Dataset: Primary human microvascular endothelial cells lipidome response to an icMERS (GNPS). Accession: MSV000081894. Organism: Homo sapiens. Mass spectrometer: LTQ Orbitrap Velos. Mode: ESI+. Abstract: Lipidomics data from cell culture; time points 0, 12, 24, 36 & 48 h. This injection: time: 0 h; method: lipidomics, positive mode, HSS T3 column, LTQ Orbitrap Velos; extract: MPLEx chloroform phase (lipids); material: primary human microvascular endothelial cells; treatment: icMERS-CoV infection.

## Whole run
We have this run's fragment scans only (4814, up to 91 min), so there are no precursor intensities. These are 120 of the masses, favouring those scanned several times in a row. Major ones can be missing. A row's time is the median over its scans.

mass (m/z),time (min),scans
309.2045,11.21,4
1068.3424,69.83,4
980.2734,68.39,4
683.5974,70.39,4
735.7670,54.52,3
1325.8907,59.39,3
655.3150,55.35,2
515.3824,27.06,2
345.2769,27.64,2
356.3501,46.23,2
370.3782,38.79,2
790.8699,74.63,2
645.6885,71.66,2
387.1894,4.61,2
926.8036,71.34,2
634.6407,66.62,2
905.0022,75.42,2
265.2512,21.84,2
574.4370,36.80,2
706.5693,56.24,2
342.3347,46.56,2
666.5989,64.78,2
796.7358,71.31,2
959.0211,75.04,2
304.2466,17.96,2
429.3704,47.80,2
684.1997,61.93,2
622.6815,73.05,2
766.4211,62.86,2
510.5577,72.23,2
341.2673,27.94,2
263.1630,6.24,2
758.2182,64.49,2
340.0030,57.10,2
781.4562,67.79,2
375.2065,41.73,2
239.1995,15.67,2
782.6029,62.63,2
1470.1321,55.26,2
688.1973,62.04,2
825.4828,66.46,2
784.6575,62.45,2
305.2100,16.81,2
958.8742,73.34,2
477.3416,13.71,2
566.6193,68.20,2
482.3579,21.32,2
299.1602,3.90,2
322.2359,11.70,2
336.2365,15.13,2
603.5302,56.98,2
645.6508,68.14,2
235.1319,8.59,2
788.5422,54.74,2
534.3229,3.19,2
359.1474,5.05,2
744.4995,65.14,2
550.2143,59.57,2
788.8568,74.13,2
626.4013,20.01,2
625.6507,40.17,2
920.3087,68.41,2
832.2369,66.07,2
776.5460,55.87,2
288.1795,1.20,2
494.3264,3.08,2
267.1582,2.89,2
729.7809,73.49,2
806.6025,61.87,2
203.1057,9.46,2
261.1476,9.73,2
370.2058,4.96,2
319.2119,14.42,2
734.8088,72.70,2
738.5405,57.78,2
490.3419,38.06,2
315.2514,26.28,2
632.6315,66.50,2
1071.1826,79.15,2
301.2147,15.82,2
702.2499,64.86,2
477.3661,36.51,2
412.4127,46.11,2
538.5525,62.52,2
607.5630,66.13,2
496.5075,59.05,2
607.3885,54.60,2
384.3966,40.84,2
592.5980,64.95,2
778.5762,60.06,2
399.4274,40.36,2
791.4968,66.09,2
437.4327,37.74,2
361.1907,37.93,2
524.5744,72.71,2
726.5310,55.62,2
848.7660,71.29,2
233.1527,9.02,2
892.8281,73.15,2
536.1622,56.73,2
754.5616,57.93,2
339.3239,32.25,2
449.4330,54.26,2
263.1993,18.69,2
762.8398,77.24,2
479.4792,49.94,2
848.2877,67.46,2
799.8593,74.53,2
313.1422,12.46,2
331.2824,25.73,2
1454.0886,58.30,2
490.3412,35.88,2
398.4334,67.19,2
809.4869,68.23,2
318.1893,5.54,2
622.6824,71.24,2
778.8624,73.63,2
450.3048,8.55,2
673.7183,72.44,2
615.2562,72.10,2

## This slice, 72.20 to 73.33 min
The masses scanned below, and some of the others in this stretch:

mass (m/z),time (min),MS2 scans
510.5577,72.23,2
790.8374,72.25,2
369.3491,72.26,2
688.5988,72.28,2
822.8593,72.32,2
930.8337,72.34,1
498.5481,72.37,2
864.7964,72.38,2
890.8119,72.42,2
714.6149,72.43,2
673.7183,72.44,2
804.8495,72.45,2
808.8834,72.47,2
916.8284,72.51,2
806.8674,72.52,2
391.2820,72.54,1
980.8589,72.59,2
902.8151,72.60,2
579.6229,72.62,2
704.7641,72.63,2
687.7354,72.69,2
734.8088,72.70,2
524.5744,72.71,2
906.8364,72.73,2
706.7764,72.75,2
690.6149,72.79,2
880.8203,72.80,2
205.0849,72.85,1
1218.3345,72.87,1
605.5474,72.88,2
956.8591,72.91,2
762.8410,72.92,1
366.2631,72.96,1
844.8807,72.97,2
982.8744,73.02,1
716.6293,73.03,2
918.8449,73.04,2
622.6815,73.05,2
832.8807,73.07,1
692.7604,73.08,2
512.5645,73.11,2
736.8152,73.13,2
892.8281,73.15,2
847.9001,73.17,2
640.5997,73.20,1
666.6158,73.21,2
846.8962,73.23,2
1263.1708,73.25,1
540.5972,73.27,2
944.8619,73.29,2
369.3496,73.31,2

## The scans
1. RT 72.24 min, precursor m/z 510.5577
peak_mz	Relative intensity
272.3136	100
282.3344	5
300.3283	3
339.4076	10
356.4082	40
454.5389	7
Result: The ion is C34H72NO+. This scan alone may not settle the call. Much of the strong signal is not assigned to this ion.

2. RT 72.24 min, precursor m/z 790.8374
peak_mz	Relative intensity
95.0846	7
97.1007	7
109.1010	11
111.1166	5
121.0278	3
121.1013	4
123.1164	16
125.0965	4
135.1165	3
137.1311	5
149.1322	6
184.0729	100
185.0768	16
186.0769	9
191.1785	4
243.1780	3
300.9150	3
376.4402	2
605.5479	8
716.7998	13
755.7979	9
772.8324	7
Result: Low-mass fragments fit 149.1322 C11H17+, 137.1311 C10H17+, 123.1164 C9H15+, 109.1010 C8H13+, 97.1007 C7H13+, 95.0846 C7H11+.

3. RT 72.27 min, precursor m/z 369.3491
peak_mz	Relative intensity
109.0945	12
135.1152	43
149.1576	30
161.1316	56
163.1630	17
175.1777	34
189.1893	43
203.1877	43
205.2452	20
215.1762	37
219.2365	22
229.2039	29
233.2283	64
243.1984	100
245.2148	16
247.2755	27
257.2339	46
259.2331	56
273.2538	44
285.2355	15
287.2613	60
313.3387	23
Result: The ion is C27H45+. This scan alone may not settle the call. Much of the strong signal is not assigned to this ion.

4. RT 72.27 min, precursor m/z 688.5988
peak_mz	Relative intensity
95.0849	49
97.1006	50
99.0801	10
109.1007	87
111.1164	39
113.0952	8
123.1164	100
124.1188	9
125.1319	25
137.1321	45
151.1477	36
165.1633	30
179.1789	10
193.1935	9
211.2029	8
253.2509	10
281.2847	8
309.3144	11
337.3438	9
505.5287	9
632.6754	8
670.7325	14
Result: Ion formula probably C47H78NO2+.
Annotated peaks: 95.0849: C7H11+; 97.1006: C7H13+; 99.0801: C6H11O+; 109.1007: C8H13+; 111.1164: C8H15+; 113.0952: C7H13O+; 123.1164: C9H15+; 125.1319: C9H17+; 137.1321: C10H17+; 151.1477: C11H19+; 165.1633: C12H21+; 179.1789: C13H23+; 193.1935: C14H25+; 253.2509: C17H33O+; 309.3144: C21H41O+; 337.3438: C23H45O+

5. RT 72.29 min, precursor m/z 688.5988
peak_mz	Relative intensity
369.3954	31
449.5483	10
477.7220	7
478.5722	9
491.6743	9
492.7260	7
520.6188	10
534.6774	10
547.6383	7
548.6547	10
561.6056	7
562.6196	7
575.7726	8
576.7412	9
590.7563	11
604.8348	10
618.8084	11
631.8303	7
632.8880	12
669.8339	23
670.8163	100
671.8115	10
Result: Ion formula probably C47H78NO2+. This scan alone may not settle the call.

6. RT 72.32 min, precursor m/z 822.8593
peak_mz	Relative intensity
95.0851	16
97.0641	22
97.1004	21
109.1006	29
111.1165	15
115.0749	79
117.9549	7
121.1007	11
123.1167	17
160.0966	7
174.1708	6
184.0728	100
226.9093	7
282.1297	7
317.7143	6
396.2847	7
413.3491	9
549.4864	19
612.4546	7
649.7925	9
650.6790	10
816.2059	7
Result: Low-mass fragments fit 174.1708 C7H20N5+, 160.0966 C7H14NO3+, 123.1167 C9H15+, 121.1007 C9H13+, 115.0749 C6H11O2+, 111.1165 C8H15+, 109.1006 C8H13+, 97.1004 C7H13+, 95.0851 C7H11+.

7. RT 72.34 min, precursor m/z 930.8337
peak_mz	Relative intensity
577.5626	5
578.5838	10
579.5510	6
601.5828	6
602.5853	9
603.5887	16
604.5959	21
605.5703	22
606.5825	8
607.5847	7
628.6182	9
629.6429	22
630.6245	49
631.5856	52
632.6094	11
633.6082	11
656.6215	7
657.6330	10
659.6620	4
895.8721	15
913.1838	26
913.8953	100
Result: Ion formula probably C59H110NO6+. The selected precursor is its M+2 isotope peak.

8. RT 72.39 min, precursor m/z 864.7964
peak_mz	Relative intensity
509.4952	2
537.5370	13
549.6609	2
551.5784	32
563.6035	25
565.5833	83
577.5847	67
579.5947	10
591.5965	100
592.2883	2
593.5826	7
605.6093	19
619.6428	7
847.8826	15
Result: Ion formula probably C54H106NO6+. This scan alone may not settle the call.

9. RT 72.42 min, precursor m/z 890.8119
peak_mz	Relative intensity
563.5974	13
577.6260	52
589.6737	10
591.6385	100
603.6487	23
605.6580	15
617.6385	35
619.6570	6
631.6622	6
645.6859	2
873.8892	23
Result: Ion formula probably C56H108NO6+.
Annotated peaks: 577.6260: C40H81O+; 591.6385: C41H83O+; 605.6580: C42H85O+

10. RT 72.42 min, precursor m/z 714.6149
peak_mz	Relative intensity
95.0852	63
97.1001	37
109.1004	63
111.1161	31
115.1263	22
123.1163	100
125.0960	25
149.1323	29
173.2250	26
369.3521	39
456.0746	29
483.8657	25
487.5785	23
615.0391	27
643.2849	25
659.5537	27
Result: Tentatively the lipid CE 22:6 (C49H76O2, [M+NH4]+).
Annotated peaks: 95.0852: C7H11+; 97.1001: C7H13+; 109.1004: C8H13+; 111.1161: C8H15+; 123.1163: C9H15+; 125.0960: C8H13O+; 149.1323: C11H17+; 369.3521: C27H45+

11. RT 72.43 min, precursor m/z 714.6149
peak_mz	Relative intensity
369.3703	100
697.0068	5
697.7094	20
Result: Probably CE 22:6, C49H76O2, as [M+NH4]+. This scan alone may not settle the call.
Annotated peaks: 369.3703: C24H49O2+

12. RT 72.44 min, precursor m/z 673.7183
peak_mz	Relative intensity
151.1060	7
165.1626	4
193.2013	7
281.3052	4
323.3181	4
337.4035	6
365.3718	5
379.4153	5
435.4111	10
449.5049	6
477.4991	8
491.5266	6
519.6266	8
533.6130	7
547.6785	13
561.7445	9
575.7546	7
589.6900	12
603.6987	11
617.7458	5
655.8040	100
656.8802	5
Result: Likely inorganic or metal-containing ion.

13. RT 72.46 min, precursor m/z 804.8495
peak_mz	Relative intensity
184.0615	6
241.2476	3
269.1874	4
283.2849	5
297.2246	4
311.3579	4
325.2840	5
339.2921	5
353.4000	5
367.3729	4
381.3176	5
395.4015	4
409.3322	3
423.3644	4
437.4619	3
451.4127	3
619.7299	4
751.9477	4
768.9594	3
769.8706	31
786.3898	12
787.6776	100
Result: Ion formula probably C54H110NO2+. This scan alone may not settle the call. Much of the strong signal is not assigned to this ion.

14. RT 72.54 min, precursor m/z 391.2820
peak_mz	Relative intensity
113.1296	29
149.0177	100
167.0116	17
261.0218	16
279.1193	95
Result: Ion formula probably C24H39O4+. This scan alone may not settle the call. Much of the strong signal is not assigned to this ion.

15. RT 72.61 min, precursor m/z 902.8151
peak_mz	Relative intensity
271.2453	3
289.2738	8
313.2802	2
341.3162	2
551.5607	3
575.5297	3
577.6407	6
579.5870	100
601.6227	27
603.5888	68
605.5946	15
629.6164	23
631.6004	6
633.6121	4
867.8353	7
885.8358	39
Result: Ion C57H108NO6+, likely [M+NH4]+ of C57H104O6; structure open.

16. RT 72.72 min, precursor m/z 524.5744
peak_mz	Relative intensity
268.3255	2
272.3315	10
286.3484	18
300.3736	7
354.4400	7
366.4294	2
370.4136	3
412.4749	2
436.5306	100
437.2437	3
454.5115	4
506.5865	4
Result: The ion is C35H74NO+. This scan alone may not settle the call. Much of the strong signal is not assigned to this ion.

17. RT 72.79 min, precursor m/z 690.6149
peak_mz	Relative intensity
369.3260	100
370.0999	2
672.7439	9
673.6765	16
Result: Ion formula probably C47H80NO2+. This scan alone may not settle the call. Much of the strong signal is not assigned to this ion.

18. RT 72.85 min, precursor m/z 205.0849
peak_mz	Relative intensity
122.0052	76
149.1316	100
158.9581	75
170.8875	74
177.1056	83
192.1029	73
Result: Ion formula probably C12H13O3+.

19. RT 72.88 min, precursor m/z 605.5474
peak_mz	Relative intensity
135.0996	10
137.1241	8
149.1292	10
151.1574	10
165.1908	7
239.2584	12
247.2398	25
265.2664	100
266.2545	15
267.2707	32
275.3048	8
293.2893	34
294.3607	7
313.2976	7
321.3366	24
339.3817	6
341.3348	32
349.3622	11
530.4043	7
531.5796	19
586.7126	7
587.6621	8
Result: Ion formula probably C39H73O4+.

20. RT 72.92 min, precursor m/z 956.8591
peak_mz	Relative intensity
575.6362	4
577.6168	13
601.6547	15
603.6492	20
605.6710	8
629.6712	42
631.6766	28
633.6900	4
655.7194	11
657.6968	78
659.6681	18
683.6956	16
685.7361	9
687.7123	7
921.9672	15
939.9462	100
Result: Ion formula probably C61H114NO6+.

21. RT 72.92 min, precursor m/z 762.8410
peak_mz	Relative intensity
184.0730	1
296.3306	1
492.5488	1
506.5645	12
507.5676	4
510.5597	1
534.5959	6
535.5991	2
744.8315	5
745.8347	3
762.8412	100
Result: Tentatively hexadecyl-hydroxy-dioctadecylazanium, CCCCCCCCCCCCCCCCCC[N+](O)(CCCCCCCCCCCCCCCC)CCCCCCCCCCCCCCCCCC or a related isomer (C52H108NO, [M]+).
Annotated peaks: 296.3306: C20H42N+; 492.5488: C34H70N+; 506.5645: C35H72N+; 510.5597: C34H72NO+; 534.5959: C37H76N+; 744.8315: C52H106N+ loss of H2O; 762.8412: C52H108NO+ (precursor)

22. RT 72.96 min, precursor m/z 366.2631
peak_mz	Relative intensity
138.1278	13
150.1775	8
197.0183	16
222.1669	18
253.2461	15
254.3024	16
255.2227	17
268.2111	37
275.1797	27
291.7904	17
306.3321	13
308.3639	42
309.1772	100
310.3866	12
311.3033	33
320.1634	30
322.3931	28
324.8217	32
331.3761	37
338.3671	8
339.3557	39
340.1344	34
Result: Ion formula probably C21H36NO4+. This scan alone may not settle the call.

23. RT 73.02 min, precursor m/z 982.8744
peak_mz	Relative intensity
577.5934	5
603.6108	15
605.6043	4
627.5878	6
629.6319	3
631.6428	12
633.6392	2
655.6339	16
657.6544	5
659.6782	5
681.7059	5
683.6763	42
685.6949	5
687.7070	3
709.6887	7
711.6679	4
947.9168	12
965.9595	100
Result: Ion formula probably C63H116NO6+. This scan alone may not settle the call. Much of the strong signal is not assigned to this ion.

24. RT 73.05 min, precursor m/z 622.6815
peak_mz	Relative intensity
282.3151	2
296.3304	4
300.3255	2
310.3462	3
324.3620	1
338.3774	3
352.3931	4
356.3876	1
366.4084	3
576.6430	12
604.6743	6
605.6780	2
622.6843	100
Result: Ion C42H88NO+, likely [M+H]+ of C42H87NO; structure open.
Annotated peaks: 282.3151: C19H40N+; 296.3304: C20H42N+; 300.3255: C19H42NO+; 310.3462: C21H44N+; 324.3620: C22H46N+; 338.3774: C23H48N+; 352.3931: C24H50N+; 356.3876: C23H50NO+; 366.4084: C25H52N+; 576.6430: C40H82N+ loss of C2H6O; 604.6743: C42H86N+ loss of H2O; 622.6843: C42H88NO+ (precursor)

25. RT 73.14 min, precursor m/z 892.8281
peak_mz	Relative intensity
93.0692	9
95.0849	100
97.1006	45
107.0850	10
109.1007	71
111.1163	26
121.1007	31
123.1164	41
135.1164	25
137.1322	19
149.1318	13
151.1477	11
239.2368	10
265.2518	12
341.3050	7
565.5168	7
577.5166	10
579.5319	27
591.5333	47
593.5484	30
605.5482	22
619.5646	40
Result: Lipid: TG 53:1 (C56H106O6, [M+NH4]+).
Annotated peaks: 93.0692: C7H9+; 95.0849: C7H11+; 97.1006: C7H13+; 107.0850: C8H11+; 109.1007: C8H13+; 111.1163: C8H15+; 121.1007: C9H13+; 123.1164: C9H15+; 135.1164: C10H15+; 137.1322: C10H17+; 149.1318: C11H17+; 151.1477: C11H19+; 239.2368: C16H31O+; 265.2518: C18H33O+; 341.3050: C21H41O3+; 565.5168: C36H69O4+; 577.5166: C37H69O4+; 579.5319: C37H71O4+; 591.5333: C38H71O4+; 593.5484: C38H73O4+; 605.5482: C39H73O4+; 619.5646: C40H75O4+

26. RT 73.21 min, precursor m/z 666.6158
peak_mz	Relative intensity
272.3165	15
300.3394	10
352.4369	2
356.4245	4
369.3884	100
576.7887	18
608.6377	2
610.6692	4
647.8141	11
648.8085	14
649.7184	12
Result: Ion formula probably C45H80NO2+. This scan alone may not settle the call.

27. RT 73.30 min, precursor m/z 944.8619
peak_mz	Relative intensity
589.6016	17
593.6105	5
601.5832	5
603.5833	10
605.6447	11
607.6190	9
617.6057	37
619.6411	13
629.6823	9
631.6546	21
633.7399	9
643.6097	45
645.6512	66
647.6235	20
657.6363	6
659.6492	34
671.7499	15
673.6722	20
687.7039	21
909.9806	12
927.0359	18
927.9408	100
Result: Ion formula probably C60H114NO6+.

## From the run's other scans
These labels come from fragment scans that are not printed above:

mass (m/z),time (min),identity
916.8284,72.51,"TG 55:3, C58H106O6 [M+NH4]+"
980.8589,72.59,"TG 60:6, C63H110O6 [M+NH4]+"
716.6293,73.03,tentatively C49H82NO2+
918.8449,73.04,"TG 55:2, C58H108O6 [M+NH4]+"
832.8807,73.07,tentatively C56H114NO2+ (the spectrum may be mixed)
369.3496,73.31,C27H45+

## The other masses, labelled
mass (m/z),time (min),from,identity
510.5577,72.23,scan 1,probably C34H72NO+ (the spectrum may be mixed)
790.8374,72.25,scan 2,unassigned
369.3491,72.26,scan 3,probably C27H45+ (the spectrum may be mixed)
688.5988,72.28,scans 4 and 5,tentatively C47H78NO2+
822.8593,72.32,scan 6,unassigned
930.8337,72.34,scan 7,perhaps an isotope peak of C59H110NO6+
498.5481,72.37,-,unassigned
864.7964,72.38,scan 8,tentatively C54H106NO6+
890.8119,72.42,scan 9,tentatively C56H108NO6+
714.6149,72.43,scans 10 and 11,"likely CE 22:6, C49H76O2 [M+NH4]+"
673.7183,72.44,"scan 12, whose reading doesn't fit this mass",unassigned
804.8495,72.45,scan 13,tentatively C54H110NO2+ (the spectrum may be mixed)
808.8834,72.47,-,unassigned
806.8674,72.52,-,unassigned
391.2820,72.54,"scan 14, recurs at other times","tentatively C24H39O4+ (the spectrum may be mixed) (perhaps background, or a peak's tail)"
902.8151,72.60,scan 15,probably C57H104O6 [M+NH4]+
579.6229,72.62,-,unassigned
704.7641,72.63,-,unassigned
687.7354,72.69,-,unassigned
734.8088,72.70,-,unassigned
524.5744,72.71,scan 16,probably C35H74NO+ (the spectrum may be mixed)
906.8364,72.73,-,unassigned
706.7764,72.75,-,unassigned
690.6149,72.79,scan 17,tentatively C47H80NO2+ (the spectrum may be mixed)
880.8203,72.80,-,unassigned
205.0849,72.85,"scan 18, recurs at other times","tentatively C12H13O3+ (perhaps background, or a peak's tail)"
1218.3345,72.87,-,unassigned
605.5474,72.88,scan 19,tentatively C39H73O4+
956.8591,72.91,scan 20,tentatively C61H114NO6+
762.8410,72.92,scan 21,"tentatively hexadecyl-hydroxy-dioctadecylazanium or an isomer, C52H108NO [M]+, usually a lab contaminant"
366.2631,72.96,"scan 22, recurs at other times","tentatively C21H36NO4+ (perhaps background, or a peak's tail)"
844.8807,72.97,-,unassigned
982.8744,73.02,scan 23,tentatively C63H116NO6+ (the spectrum may be mixed)
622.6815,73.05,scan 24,probably C42H87NO [M+H]+
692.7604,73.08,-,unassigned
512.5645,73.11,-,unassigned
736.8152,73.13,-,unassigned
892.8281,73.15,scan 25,"TG 53:1, C56H106O6 [M+NH4]+"
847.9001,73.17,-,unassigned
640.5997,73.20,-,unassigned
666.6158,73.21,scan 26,tentatively C45H80NO2+
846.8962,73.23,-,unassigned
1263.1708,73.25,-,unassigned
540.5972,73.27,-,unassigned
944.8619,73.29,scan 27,tentatively C60H114NO6+